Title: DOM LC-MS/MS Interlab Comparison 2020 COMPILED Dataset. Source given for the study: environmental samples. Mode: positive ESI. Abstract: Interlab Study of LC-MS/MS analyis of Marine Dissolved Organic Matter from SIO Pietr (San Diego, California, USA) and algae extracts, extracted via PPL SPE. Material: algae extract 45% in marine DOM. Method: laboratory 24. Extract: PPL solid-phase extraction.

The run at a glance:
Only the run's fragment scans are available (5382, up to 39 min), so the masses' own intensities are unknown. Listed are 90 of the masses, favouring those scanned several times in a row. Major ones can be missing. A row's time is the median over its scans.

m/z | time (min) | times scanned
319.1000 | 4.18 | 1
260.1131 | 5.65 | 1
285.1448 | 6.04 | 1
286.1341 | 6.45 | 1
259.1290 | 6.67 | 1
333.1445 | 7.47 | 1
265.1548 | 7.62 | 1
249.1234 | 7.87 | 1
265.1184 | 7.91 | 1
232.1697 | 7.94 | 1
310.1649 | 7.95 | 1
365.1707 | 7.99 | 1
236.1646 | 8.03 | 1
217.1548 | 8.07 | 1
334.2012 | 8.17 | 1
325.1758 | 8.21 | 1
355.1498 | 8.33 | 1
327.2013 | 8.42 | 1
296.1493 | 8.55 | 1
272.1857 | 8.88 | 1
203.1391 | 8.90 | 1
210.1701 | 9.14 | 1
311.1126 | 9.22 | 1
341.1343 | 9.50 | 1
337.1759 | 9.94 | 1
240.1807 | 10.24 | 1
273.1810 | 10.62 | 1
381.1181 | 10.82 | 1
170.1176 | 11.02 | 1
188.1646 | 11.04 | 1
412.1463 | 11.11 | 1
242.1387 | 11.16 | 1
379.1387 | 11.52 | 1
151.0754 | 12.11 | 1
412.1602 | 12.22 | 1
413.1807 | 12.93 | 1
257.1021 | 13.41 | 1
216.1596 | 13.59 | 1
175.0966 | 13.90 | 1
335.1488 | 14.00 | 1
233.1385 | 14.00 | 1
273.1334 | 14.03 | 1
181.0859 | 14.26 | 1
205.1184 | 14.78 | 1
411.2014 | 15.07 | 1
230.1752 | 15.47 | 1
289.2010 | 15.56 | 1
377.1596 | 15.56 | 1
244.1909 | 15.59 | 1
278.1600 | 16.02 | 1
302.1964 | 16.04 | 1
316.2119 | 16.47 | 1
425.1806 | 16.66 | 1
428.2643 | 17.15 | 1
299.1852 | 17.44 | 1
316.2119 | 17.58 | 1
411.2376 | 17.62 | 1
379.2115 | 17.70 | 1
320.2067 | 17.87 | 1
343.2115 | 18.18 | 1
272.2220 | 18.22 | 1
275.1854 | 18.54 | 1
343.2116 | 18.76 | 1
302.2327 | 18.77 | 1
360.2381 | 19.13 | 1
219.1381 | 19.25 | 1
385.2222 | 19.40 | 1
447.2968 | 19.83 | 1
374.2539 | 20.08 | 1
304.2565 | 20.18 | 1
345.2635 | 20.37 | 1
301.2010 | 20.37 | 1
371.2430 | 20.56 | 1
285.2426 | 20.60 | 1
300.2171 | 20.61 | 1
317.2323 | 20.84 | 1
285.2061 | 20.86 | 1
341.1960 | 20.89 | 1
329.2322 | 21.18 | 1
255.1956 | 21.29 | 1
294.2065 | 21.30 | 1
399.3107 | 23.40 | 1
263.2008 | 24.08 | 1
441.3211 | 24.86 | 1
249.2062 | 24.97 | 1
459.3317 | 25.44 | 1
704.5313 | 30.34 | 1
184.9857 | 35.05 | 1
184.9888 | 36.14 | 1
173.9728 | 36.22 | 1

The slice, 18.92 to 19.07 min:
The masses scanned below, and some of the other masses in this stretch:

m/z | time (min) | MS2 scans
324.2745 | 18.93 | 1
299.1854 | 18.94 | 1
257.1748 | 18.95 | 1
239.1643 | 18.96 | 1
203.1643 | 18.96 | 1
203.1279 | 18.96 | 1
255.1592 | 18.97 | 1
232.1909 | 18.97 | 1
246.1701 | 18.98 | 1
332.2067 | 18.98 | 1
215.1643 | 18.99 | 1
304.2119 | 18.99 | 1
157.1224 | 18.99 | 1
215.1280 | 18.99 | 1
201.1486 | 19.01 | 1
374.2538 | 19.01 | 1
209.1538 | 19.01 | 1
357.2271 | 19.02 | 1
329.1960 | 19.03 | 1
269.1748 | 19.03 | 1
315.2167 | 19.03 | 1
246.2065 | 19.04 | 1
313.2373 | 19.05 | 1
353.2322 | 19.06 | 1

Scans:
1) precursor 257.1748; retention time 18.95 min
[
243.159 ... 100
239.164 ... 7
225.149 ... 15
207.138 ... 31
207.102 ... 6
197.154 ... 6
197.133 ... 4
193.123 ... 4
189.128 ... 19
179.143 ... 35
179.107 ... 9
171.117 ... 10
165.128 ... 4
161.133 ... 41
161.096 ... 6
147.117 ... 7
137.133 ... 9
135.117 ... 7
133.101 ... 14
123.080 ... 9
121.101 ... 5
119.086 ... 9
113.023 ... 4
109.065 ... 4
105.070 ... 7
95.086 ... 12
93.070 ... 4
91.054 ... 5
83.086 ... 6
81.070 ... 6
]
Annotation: Ion formula C14H25O4+; adduct and structure open.
Assigned peaks:
  243.159 C13H23O4+
  239.164 C14H23O3+
  225.149 C13H21O3+
  207.138 C13H19O2+
  197.154 C12H21O2+
  193.123 C12H17O2+
  189.128 C13H17O+
  179.143 C12H19O+
  179.107 C11H15O2+
  171.117 C13H15+
  165.128 C11H17O+
  161.133 C12H17+
  161.096 C11H13O+
  147.117 C11H15+
  137.133 C10H17+
  135.117 C10H15+
  133.101 C10H13+
  123.080 C8H11O+
  121.101 C9H13+
  119.086 C9H11+
  113.023 C5H5O3+
  109.065 C7H9O+
  105.070 C8H9+
  95.086 C7H11+
  93.070 C7H9+
  91.054 C7H7+
  83.086 C6H11+
  81.070 C6H9+

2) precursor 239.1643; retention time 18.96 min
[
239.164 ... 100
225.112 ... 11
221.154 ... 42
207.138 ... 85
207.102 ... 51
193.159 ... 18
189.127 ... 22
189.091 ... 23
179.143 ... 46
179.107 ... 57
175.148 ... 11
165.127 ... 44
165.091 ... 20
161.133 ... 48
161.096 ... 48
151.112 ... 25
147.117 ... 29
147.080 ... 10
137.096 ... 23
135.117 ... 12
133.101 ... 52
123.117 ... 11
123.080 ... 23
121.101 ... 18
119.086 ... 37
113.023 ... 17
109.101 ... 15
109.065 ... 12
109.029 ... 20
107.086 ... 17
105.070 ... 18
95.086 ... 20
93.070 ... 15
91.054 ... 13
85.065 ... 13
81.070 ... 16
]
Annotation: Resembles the [M+H]+ spectrum of Methyl jasmonate (CCC=CCC1C(=O)CCC1CC(=O)OC, m/z 225.1485); the precursor differs by +CH2. (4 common, 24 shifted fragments) Formula C14H22O3, [M+H]+. The link is tentative.
Assigned peaks:
  239.164 C14H23O3+ (precursor)
  221.154 C14H21O2+
  207.138 C13H19O2+
  189.127 C13H17O+
  179.143 C12H19O+
  179.107 C11H15O2+
  175.148 C13H19+
  165.127 C11H17O+
  165.091 C10H13O2+
  161.133 C12H17+
  151.112 C10H15O+
  147.117 C11H15+
  137.096 C9H13O+
  135.117 C10H15+
  133.101 C10H13+
  123.117 C9H15+
  123.080 C8H11O+
  121.101 C9H13+
  119.086 C9H11+
  109.101 C8H13+
  109.065 C7H9O+
  107.086 C8H11+
  105.070 C8H9+
  95.086 C7H11+
  93.070 C7H9+
  91.054 C7H7+
  85.065 C5H9O+
  81.070 C6H9+

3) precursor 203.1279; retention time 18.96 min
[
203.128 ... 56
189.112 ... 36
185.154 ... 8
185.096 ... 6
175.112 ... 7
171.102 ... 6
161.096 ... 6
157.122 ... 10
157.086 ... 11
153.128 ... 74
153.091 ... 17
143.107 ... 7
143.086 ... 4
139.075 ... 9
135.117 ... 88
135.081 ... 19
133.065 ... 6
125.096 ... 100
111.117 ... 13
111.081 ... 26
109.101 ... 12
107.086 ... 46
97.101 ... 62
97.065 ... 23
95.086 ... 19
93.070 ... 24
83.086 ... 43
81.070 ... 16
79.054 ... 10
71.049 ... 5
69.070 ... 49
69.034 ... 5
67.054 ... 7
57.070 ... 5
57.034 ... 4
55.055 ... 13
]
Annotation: Tentatively COC(=O)CCCCCCCC(=O)O or a related isomer (C10H18O4, [M+H]+).
Possible structures for C10H18O4 [M+H]+ (probability):
  COC(=O)CCCCCCCC(=O)O 0.36
  Sebacic acid, O=C(O)CCCCCCCCC(=O)O 0.09
  something else 0.55
Assigned peaks:
  203.128 C10H19O4+ (precursor)
  189.112 C9H17O4+
  171.102 C9H15O3+
  157.122 C9H17O2+
  157.086 C8H13O3+
  153.091 C9H13O2+
  143.107 C8H15O2+
  139.075 C8H11O2+
  135.081 C9H11O+
  133.065 C9H9O+
  125.096 C8H13O+
  111.117 C8H15+
  111.081 C7H11O+
  109.101 C8H13+
  107.086 C8H11+
  97.101 C7H13+
  97.065 C6H9O+
  95.086 C7H11+
  93.070 C7H9+
  83.086 C6H11+
  81.070 C6H9+
  79.054 C6H7+
  71.049 C4H7O+
  69.070 C5H9+
  69.034 C4H5O+
  67.054 C5H7+
  57.070 C4H9+
  57.034 C3H5O+
  55.055 C4H7+

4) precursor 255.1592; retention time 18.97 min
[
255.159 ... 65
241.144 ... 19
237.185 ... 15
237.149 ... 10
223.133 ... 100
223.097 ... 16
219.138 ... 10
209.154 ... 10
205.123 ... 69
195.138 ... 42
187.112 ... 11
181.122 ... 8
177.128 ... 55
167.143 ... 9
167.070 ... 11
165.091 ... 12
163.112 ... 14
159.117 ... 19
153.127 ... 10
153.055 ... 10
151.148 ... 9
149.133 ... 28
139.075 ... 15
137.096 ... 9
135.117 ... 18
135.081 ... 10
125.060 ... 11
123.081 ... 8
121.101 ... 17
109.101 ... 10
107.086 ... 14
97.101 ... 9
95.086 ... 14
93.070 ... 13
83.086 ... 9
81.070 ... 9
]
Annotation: Ion formula C14H23O4+; adduct and structure open.
Assigned peaks:
  255.159 C14H23O4+ (precursor)
  241.144 C13H21O4+
  237.149 C14H21O3+
  223.133 C13H19O3+
  219.138 C14H19O2+
  209.154 C13H21O2+
  205.123 C13H17O2+
  195.138 C12H19O2+
  187.112 C13H15O+
  181.122 C11H17O2+
  177.128 C12H17O+
  167.143 C11H19O+
  167.070 C9H11O3+
  165.091 C10H13O2+
  163.112 C11H15O+
  159.117 C12H15+
  153.127 C10H17O+
  153.055 C8H9O3+
  151.148 C11H19+
  149.133 C11H17+
  139.075 C8H11O2+
  137.096 C9H13O+
  135.117 C10H15+
  135.081 C9H11O+
  125.060 C7H9O2+
  123.081 C8H11O+
  121.101 C9H13+
  109.101 C8H13+
  107.086 C8H11+
  97.101 C7H13+
  95.086 C7H11+
  93.070 C7H9+
  83.086 C6H11+
  81.070 C6H9+

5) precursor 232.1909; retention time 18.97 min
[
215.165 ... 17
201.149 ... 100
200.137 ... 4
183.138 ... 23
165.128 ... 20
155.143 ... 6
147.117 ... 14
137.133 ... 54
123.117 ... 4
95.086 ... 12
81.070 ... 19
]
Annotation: Ion formula C12H26NO3+; adduct and structure open. Likely class: Fatty Acyls.
Assigned peaks:
  215.165 C12H23O3+
  201.149 C11H21O3+
  183.138 C11H19O2+
  165.128 C11H17O+
  155.143 C10H19O+
  147.117 C11H15+
  137.133 C10H17+
  123.117 C9H15+
  95.086 C7H11+
  81.070 C6H9+

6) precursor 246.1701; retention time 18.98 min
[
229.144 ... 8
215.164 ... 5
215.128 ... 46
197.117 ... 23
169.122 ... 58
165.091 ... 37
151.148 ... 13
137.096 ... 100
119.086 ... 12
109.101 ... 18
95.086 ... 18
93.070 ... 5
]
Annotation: Ion formula C12H24NO4+; adduct and structure open.
Assigned peaks:
  229.144 C12H21O4+
  215.128 C11H19O4+
  197.117 C11H17O3+
  169.122 C10H17O2+
  165.091 C10H13O2+
  151.148 C11H19+
  137.096 C9H13O+
  119.086 C9H11+
  109.101 C8H13+
  95.086 C7H11+
  93.070 C7H9+

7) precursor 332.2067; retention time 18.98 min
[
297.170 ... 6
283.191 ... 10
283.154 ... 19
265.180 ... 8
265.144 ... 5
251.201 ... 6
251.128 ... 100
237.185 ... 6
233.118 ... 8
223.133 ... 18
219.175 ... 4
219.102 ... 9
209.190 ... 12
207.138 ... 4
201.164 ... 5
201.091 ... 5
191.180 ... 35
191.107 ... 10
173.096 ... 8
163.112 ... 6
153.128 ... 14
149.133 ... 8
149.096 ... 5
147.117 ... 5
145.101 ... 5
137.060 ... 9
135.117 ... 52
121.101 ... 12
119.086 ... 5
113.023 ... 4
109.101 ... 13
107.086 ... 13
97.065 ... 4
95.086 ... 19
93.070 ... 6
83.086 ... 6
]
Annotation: C16H30NO6+; most likely C16H26O6 as [M+NH4]+. No structure assigned.
Assigned peaks:
  297.170 C16H25O5+
  283.154 C15H23O5+
  265.144 C15H21O4+
  251.128 C14H19O4+
  237.185 C15H25O2+
  233.118 C14H17O3+
  223.133 C13H19O3+
  219.175 C15H23O+
  219.102 C13H15O3+
  209.190 C14H25O+
  207.138 C13H19O2+
  201.164 C15H21+
  201.091 C13H13O2+
  191.180 C14H23+
  173.096 C12H13O+
  163.112 C11H15O+
  153.128 C10H17O+
  149.133 C11H17+
  149.096 C10H13O+
  147.117 C11H15+
  145.101 C11H13+
  137.060 C8H9O2+
  135.117 C10H15+
  121.101 C9H13+
  119.086 C9H11+
  113.023 C5H5O3+
  109.101 C8H13+
  107.086 C8H11+
  97.065 C6H9O+
  95.086 C7H11+
  93.070 C7H9+
  83.086 C6H11+

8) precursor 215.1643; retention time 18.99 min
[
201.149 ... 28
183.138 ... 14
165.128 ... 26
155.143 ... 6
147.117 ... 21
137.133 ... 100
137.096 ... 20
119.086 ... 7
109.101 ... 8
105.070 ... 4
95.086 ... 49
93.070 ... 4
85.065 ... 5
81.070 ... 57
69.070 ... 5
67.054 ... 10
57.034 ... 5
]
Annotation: Ion formula C12H23O3+; adduct and structure open.
Assigned peaks:
  201.149 C11H21O3+
  183.138 C11H19O2+
  165.128 C11H17O+
  155.143 C10H19O+
  147.117 C11H15+
  137.133 C10H17+
  137.096 C9H13O+
  119.086 C9H11+
  109.101 C8H13+
  105.070 C8H9+
  95.086 C7H11+
  93.070 C7H9+
  85.065 C5H9O+
  81.070 C6H9+
  69.070 C5H9+
  67.054 C5H7+
  57.034 C3H5O+

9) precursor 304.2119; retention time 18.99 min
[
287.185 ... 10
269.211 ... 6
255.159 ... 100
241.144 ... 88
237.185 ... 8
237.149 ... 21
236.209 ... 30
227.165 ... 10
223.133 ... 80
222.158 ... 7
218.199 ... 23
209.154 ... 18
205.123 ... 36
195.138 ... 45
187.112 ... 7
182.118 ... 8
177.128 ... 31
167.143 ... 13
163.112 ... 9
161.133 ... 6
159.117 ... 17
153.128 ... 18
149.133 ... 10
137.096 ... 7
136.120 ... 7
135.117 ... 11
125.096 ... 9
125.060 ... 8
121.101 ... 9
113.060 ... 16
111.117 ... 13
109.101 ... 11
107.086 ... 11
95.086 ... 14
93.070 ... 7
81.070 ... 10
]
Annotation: C15H30NO5+; most likely C15H26O5 as [M+NH4]+. No structure assigned.
Assigned peaks:
  287.185 C15H27O5+
  255.159 C14H23O4+
  241.144 C13H21O4+
  237.149 C14H21O3+
  227.165 C13H23O3+
  223.133 C13H19O3+
  209.154 C13H21O2+
  205.123 C13H17O2+
  195.138 C12H19O2+
  187.112 C13H15O+
  177.128 C12H17O+
  167.143 C11H19O+
  163.112 C11H15O+
  161.133 C12H17+
  159.117 C12H15+
  153.128 C10H17O+
  149.133 C11H17+
  137.096 C9H13O+
  135.117 C10H15+
  125.096 C8H13O+
  125.060 C7H9O2+
  121.101 C9H13+
  113.060 C6H9O2+
  111.117 C8H15+
  109.101 C8H13+
  107.086 C8H11+
  95.086 C7H11+
  93.070 C7H9+
  81.070 C6H9+

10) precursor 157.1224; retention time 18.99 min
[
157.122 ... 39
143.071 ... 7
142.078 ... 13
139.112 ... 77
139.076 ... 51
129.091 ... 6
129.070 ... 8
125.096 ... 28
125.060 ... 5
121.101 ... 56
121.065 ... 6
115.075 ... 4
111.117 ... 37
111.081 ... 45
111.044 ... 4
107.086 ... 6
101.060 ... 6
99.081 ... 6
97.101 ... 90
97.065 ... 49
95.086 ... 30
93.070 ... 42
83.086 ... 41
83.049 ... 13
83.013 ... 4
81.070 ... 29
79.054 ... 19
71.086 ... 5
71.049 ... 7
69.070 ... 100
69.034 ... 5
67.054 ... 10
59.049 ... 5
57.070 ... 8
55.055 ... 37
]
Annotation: C9H17O2+; most likely C9H16O2 as [M+H]+. No structure assigned. Likely class: Lactones.
Possible structures for C9H16O2 [M+H]+ (probability):
  Hept-trans-2-en-1-yl acetate, CCCCC=CCOC(C)=O 0.03
  hex-2-en-1-yl propanoate, CCCC=CCOC(=O)CC 0.03
  Delta-nonalactone, CCCCC1CCCC(=O)O1 0.03
  Allyl hexanoate, C=CCOC(=O)CCCCC 0.03
  something else 0.88
Assigned peaks:
  157.122 C9H17O2+ (precursor)
  139.112 C9H15O+
  129.091 C7H13O2+
  125.096 C8H13O+
  121.101 C9H13+
  115.075 C6H11O2+
  111.117 C8H15+
  111.081 C7H11O+
  107.086 C8H11+
  101.060 C5H9O2+
  99.081 C6H11O+
  97.101 C7H13+
  97.065 C6H9O+
  95.086 C7H11+
  93.070 C7H9+
  83.086 C6H11+
  83.049 C5H7O+
  81.070 C6H9+
  79.054 C6H7+
  71.086 C5H11+
  71.049 C4H7O+
  69.070 C5H9+
  69.034 C4H5O+
  67.054 C5H7+
  59.049 C3H7O+
  57.070 C4H9+
  55.055 C4H7+

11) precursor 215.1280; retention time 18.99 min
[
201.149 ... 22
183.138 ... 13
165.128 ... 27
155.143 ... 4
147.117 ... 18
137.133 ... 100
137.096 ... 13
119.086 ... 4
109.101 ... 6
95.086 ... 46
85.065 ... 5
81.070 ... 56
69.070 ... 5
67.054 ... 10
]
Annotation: Ion formula C11H19O4+; adduct and structure open.
Assigned peaks:
  137.133 C10H17+
  137.096 C9H13O+
  119.086 C9H11+
  109.101 C8H13+
  95.086 C7H11+
  85.065 C5H9O+
  81.070 C6H9+
  69.070 C5H9+
  67.054 C5H7+

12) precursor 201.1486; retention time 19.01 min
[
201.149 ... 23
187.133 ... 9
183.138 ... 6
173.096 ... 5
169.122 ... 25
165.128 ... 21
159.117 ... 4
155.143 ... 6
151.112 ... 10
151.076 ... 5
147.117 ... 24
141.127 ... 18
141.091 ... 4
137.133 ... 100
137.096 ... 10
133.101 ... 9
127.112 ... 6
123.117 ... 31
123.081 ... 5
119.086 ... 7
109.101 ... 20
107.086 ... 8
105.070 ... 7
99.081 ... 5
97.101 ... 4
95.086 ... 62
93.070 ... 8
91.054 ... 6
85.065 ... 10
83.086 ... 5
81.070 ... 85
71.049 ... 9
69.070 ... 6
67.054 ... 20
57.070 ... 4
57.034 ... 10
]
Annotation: Ion formula C11H21O3+; adduct and structure open.
Assigned peaks:
  201.149 C11H21O3+ (precursor)
  187.133 C10H19O3+
  183.138 C11H19O2+
  169.122 C10H17O2+
  165.128 C11H17O+
  155.143 C10H19O+
  151.112 C10H15O+
  147.117 C11H15+
  141.127 C9H17O+
  141.091 C8H13O2+
  137.133 C10H17+
  137.096 C9H13O+
  133.101 C10H13+
  127.112 C8H15O+
  123.117 C9H15+
  123.081 C8H11O+
  119.086 C9H11+
  109.101 C8H13+
  107.086 C8H11+
  105.070 C8H9+
  99.081 C6H11O+
  97.101 C7H13+
  95.086 C7H11+
  93.070 C7H9+
  91.054 C7H7+
  85.065 C5H9O+
  83.086 C6H11+
  81.070 C6H9+
  71.049 C4H7O+
  69.070 C5H9+
  67.054 C5H7+
  57.070 C4H9+
  57.034 C3H5O+

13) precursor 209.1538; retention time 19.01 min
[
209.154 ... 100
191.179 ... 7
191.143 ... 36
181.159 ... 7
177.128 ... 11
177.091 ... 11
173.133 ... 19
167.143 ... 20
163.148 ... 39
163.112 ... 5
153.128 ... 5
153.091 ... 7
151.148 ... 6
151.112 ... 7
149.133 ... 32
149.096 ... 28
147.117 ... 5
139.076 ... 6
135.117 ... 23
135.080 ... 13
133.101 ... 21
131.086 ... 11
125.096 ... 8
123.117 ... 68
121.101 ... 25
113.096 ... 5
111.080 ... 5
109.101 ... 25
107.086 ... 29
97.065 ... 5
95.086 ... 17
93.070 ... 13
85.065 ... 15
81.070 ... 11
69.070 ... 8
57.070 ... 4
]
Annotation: Ion formula C13H21O2+; adduct and structure open. Possibly formed in the source.
Assigned peaks:
  209.154 C13H21O2+ (precursor)
  191.143 C13H19O+
  181.159 C12H21O+
  177.128 C12H17O+
  173.133 C13H17+
  167.143 C11H19O+
  163.148 C12H19+
  163.112 C11H15O+
  153.128 C10H17O+
  153.091 C9H13O2+
  151.148 C11H19+
  151.112 C10H15O+
  149.133 C11H17+
  149.096 C10H13O+
  147.117 C11H15+
  139.076 C8H11O2+
  135.117 C10H15+
  135.080 C9H11O+
  133.101 C10H13+
  131.086 C10H11+
  125.096 C8H13O+
  123.117 C9H15+
  121.101 C9H13+
  113.096 C7H13O+
  111.080 C7H11O+
  109.101 C8H13+
  107.086 C8H11+
  97.065 C6H9O+
  95.086 C7H11+
  93.070 C7H9+
  85.065 C5H9O+
  81.070 C6H9+
  69.070 C5H9+
  57.070 C4H9+

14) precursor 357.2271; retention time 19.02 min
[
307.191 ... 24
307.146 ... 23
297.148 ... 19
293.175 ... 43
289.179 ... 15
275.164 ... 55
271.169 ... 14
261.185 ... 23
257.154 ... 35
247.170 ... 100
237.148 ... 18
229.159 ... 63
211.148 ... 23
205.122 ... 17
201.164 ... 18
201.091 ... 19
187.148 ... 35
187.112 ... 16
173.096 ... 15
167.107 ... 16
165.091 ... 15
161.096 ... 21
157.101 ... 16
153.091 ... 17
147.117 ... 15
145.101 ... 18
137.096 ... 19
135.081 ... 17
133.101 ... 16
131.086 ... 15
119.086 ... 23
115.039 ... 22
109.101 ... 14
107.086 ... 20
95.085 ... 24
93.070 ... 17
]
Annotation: C19H33O6+; most likely C19H32O6 as [M+H]+. No structure assigned.
Assigned peaks:
  307.191 C18H27O4+
  293.175 C17H25O4+
  275.164 C17H23O3+
  271.169 C18H23O2+
  261.185 C17H25O2+
  257.154 C17H21O2+
  247.170 C16H23O2+
  237.148 C14H21O3+
  229.159 C16H21O+
  211.148 C16H19+
  187.148 C14H19+
  187.112 C13H15O+
  173.096 C12H13O+
  167.107 C10H15O2+
  165.091 C10H13O2+
  161.096 C11H13O+
  157.101 C12H13+
  153.091 C9H13O2+
  147.117 C11H15+
  145.101 C11H13+
  137.096 C9H13O+
  135.081 C9H11O+
  133.101 C10H13+
  131.086 C10H11+
  119.086 C9H11+
  115.039 C5H7O3+
  109.101 C8H13+
  107.086 C8H11+
  95.085 C7H11+
  93.070 C7H9+

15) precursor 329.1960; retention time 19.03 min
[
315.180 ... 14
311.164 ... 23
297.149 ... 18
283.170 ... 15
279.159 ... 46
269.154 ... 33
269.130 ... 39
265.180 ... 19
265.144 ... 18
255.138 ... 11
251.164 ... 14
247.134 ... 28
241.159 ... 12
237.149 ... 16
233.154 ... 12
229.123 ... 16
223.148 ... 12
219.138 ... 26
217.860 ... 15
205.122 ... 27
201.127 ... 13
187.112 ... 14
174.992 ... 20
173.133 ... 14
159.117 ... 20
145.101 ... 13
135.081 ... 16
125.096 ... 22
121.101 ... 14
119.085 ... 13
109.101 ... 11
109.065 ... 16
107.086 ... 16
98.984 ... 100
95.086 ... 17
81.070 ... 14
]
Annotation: Best ion formula, uncertain: C17H29O6+. This spectrum alone may not be enough to confirm it.
Assigned peaks:
  315.180 C16H27O6+
  279.159 C16H23O4+
  265.180 C16H25O3+
  265.144 C15H21O4+
  251.164 C15H23O3+
  247.134 C15H19O3+
  237.149 C14H21O3+
  233.154 C15H21O2+
  229.123 C15H17O2+
  219.138 C14H19O2+
  201.127 C14H17O+
  173.133 C13H17+
  159.117 C12H15+
  145.101 C11H13+
  135.081 C9H11O+
  125.096 C8H13O+
  121.101 C9H13+
  119.085 C9H11+
  109.101 C8H13+
  109.065 C7H9O+
  107.086 C8H11+
  95.086 C7H11+
  81.070 C6H9+

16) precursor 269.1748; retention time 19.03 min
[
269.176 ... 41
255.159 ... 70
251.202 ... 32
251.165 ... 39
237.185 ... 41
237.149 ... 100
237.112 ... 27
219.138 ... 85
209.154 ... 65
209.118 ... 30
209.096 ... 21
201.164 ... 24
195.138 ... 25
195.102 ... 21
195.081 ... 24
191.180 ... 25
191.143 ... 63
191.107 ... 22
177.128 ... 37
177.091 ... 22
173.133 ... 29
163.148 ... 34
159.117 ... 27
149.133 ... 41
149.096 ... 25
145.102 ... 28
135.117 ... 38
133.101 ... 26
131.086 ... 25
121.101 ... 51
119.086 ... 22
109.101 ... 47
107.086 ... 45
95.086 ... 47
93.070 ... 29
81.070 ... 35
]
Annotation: C15H25O4+; most likely C15H24O4 as [M+H]+. No structure assigned.
Assigned peaks:
  269.176 C15H25O4+ (precursor)
  255.159 C14H23O4+
  251.165 C15H23O3+
  237.149 C14H21O3+
  219.138 C14H19O2+
  209.154 C13H21O2+
  209.118 C12H17O3+
  195.138 C12H19O2+
  195.102 C11H15O3+
  191.180 C14H23+
  191.143 C13H19O+
  191.107 C12H15O2+
  177.128 C12H17O+
  173.133 C13H17+
  163.148 C12H19+
  159.117 C12H15+
  149.133 C11H17+
  149.096 C10H13O+
  145.102 C11H13+
  135.117 C10H15+
  133.101 C10H13+
  131.086 C10H11+
  121.101 C9H13+
  119.086 C9H11+
  109.101 C8H13+
  107.086 C8H11+
  95.086 C7H11+
  93.070 C7H9+
  81.070 C6H9+

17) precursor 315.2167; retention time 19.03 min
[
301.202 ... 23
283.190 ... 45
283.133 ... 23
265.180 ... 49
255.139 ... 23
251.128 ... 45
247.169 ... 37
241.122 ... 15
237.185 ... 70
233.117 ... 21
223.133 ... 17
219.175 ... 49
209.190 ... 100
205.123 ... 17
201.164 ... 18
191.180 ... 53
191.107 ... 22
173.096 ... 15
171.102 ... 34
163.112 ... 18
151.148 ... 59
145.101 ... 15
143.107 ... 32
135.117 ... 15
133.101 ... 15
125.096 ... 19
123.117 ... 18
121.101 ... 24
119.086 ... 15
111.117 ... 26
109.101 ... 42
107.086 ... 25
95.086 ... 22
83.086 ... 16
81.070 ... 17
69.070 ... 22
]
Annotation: C17H31O5+; most likely C17H30O5 as [M+H]+. No structure assigned.
Assigned peaks:
  301.202 C16H29O5+
  283.190 C16H27O4+
  265.180 C16H25O3+
  247.169 C16H23O2+
  237.185 C15H25O2+
  219.175 C15H23O+
  209.190 C14H25O+
  201.164 C15H21+
  191.180 C14H23+
  173.096 C12H13O+
  171.102 C9H15O3+
  163.112 C11H15O+
  151.148 C11H19+
  145.101 C11H13+
  143.107 C8H15O2+
  135.117 C10H15+
  133.101 C10H13+
  125.096 C8H13O+
  123.117 C9H15+
  121.101 C9H13+
  119.086 C9H11+
  111.117 C8H15+
  109.101 C8H13+
  107.086 C8H11+
  95.086 C7H11+
  83.086 C6H11+
  81.070 C6H9+
  69.070 C5H9+

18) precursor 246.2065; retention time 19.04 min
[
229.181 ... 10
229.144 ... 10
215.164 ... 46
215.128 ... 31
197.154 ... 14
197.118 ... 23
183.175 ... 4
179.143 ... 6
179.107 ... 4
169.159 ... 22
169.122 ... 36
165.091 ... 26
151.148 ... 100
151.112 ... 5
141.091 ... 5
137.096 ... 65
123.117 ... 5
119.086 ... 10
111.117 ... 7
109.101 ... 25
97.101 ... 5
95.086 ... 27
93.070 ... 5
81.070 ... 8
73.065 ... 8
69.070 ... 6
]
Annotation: C13H28NO3+; most likely C13H24O3 as [M+NH4]+. No structure assigned.
Assigned peaks:
  229.181 C13H25O3+
  215.164 C12H23O3+
  197.154 C12H21O2+
  183.175 C12H23O+
  179.143 C12H19O+
  169.159 C11H21O+
  169.122 C10H17O2+
  151.148 C11H19+
  151.112 C10H15O+
  123.117 C9H15+
  119.086 C9H11+
  111.117 C8H15+
  109.101 C8H13+
  97.101 C7H13+
  95.086 C7H11+
  93.070 C7H9+
  81.070 C6H9+
  73.065 C4H9O+
  69.070 C5H9+

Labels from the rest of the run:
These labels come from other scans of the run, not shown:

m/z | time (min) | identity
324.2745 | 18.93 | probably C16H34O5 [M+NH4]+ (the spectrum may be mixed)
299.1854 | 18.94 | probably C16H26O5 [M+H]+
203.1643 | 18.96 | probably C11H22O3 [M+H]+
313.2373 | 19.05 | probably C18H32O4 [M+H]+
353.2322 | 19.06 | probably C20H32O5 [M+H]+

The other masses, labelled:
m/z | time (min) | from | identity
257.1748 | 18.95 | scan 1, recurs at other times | C14H25O4+ (perhaps background, or a peak's tail)
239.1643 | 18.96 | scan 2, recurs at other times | probably C14H22O3 [M+H]+ (perhaps background, or a peak's tail)
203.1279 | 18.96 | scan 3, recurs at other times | tentatively COC(=O)CCCCCCCC(=O)O or an isomer, C10H18O4 [M+H]+ (perhaps background, or a peak's tail)
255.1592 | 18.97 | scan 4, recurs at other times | C14H23O4+ (perhaps background, or a peak's tail)
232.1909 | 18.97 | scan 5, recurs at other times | C12H26NO3+ (perhaps background, or a peak's tail)
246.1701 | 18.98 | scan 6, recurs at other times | C12H24NO4+ (perhaps background, or a peak's tail)
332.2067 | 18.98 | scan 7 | probably C16H26O6 [M+NH4]+
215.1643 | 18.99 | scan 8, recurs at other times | C12H23O3+ (perhaps background, or a peak's tail)
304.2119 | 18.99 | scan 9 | probably C15H26O5 [M+NH4]+
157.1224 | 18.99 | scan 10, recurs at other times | probably C9H16O2 [M+H]+ (perhaps background, or a peak's tail)
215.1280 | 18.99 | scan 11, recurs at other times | C11H19O4+ (perhaps background, or a peak's tail)
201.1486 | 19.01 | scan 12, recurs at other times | C11H21O3+ (perhaps background, or a peak's tail)
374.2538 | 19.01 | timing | probably [M+NH4]+ of the molecule that gives 357.2271 (C19H32O6)
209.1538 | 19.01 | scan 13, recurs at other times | C13H21O2+ (perhaps background, or a peak's tail)
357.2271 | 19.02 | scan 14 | probably C19H32O6 [M+H]+
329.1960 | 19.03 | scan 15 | tentatively C17H29O6+
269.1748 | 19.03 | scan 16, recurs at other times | probably C15H24O4 [M+H]+ (perhaps background, or a peak's tail)
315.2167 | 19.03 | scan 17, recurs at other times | probably C17H30O5 [M+H]+ (perhaps background, or a peak's tail)
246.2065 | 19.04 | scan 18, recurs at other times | probably C13H24O3 [M+NH4]+ (perhaps background, or a peak's tail)

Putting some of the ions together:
- At 19.02 min, 2 masses probably come from one molecule, C19H32O6: 357.2271 [M+H]+ and 374.2538 [M+NH4]+.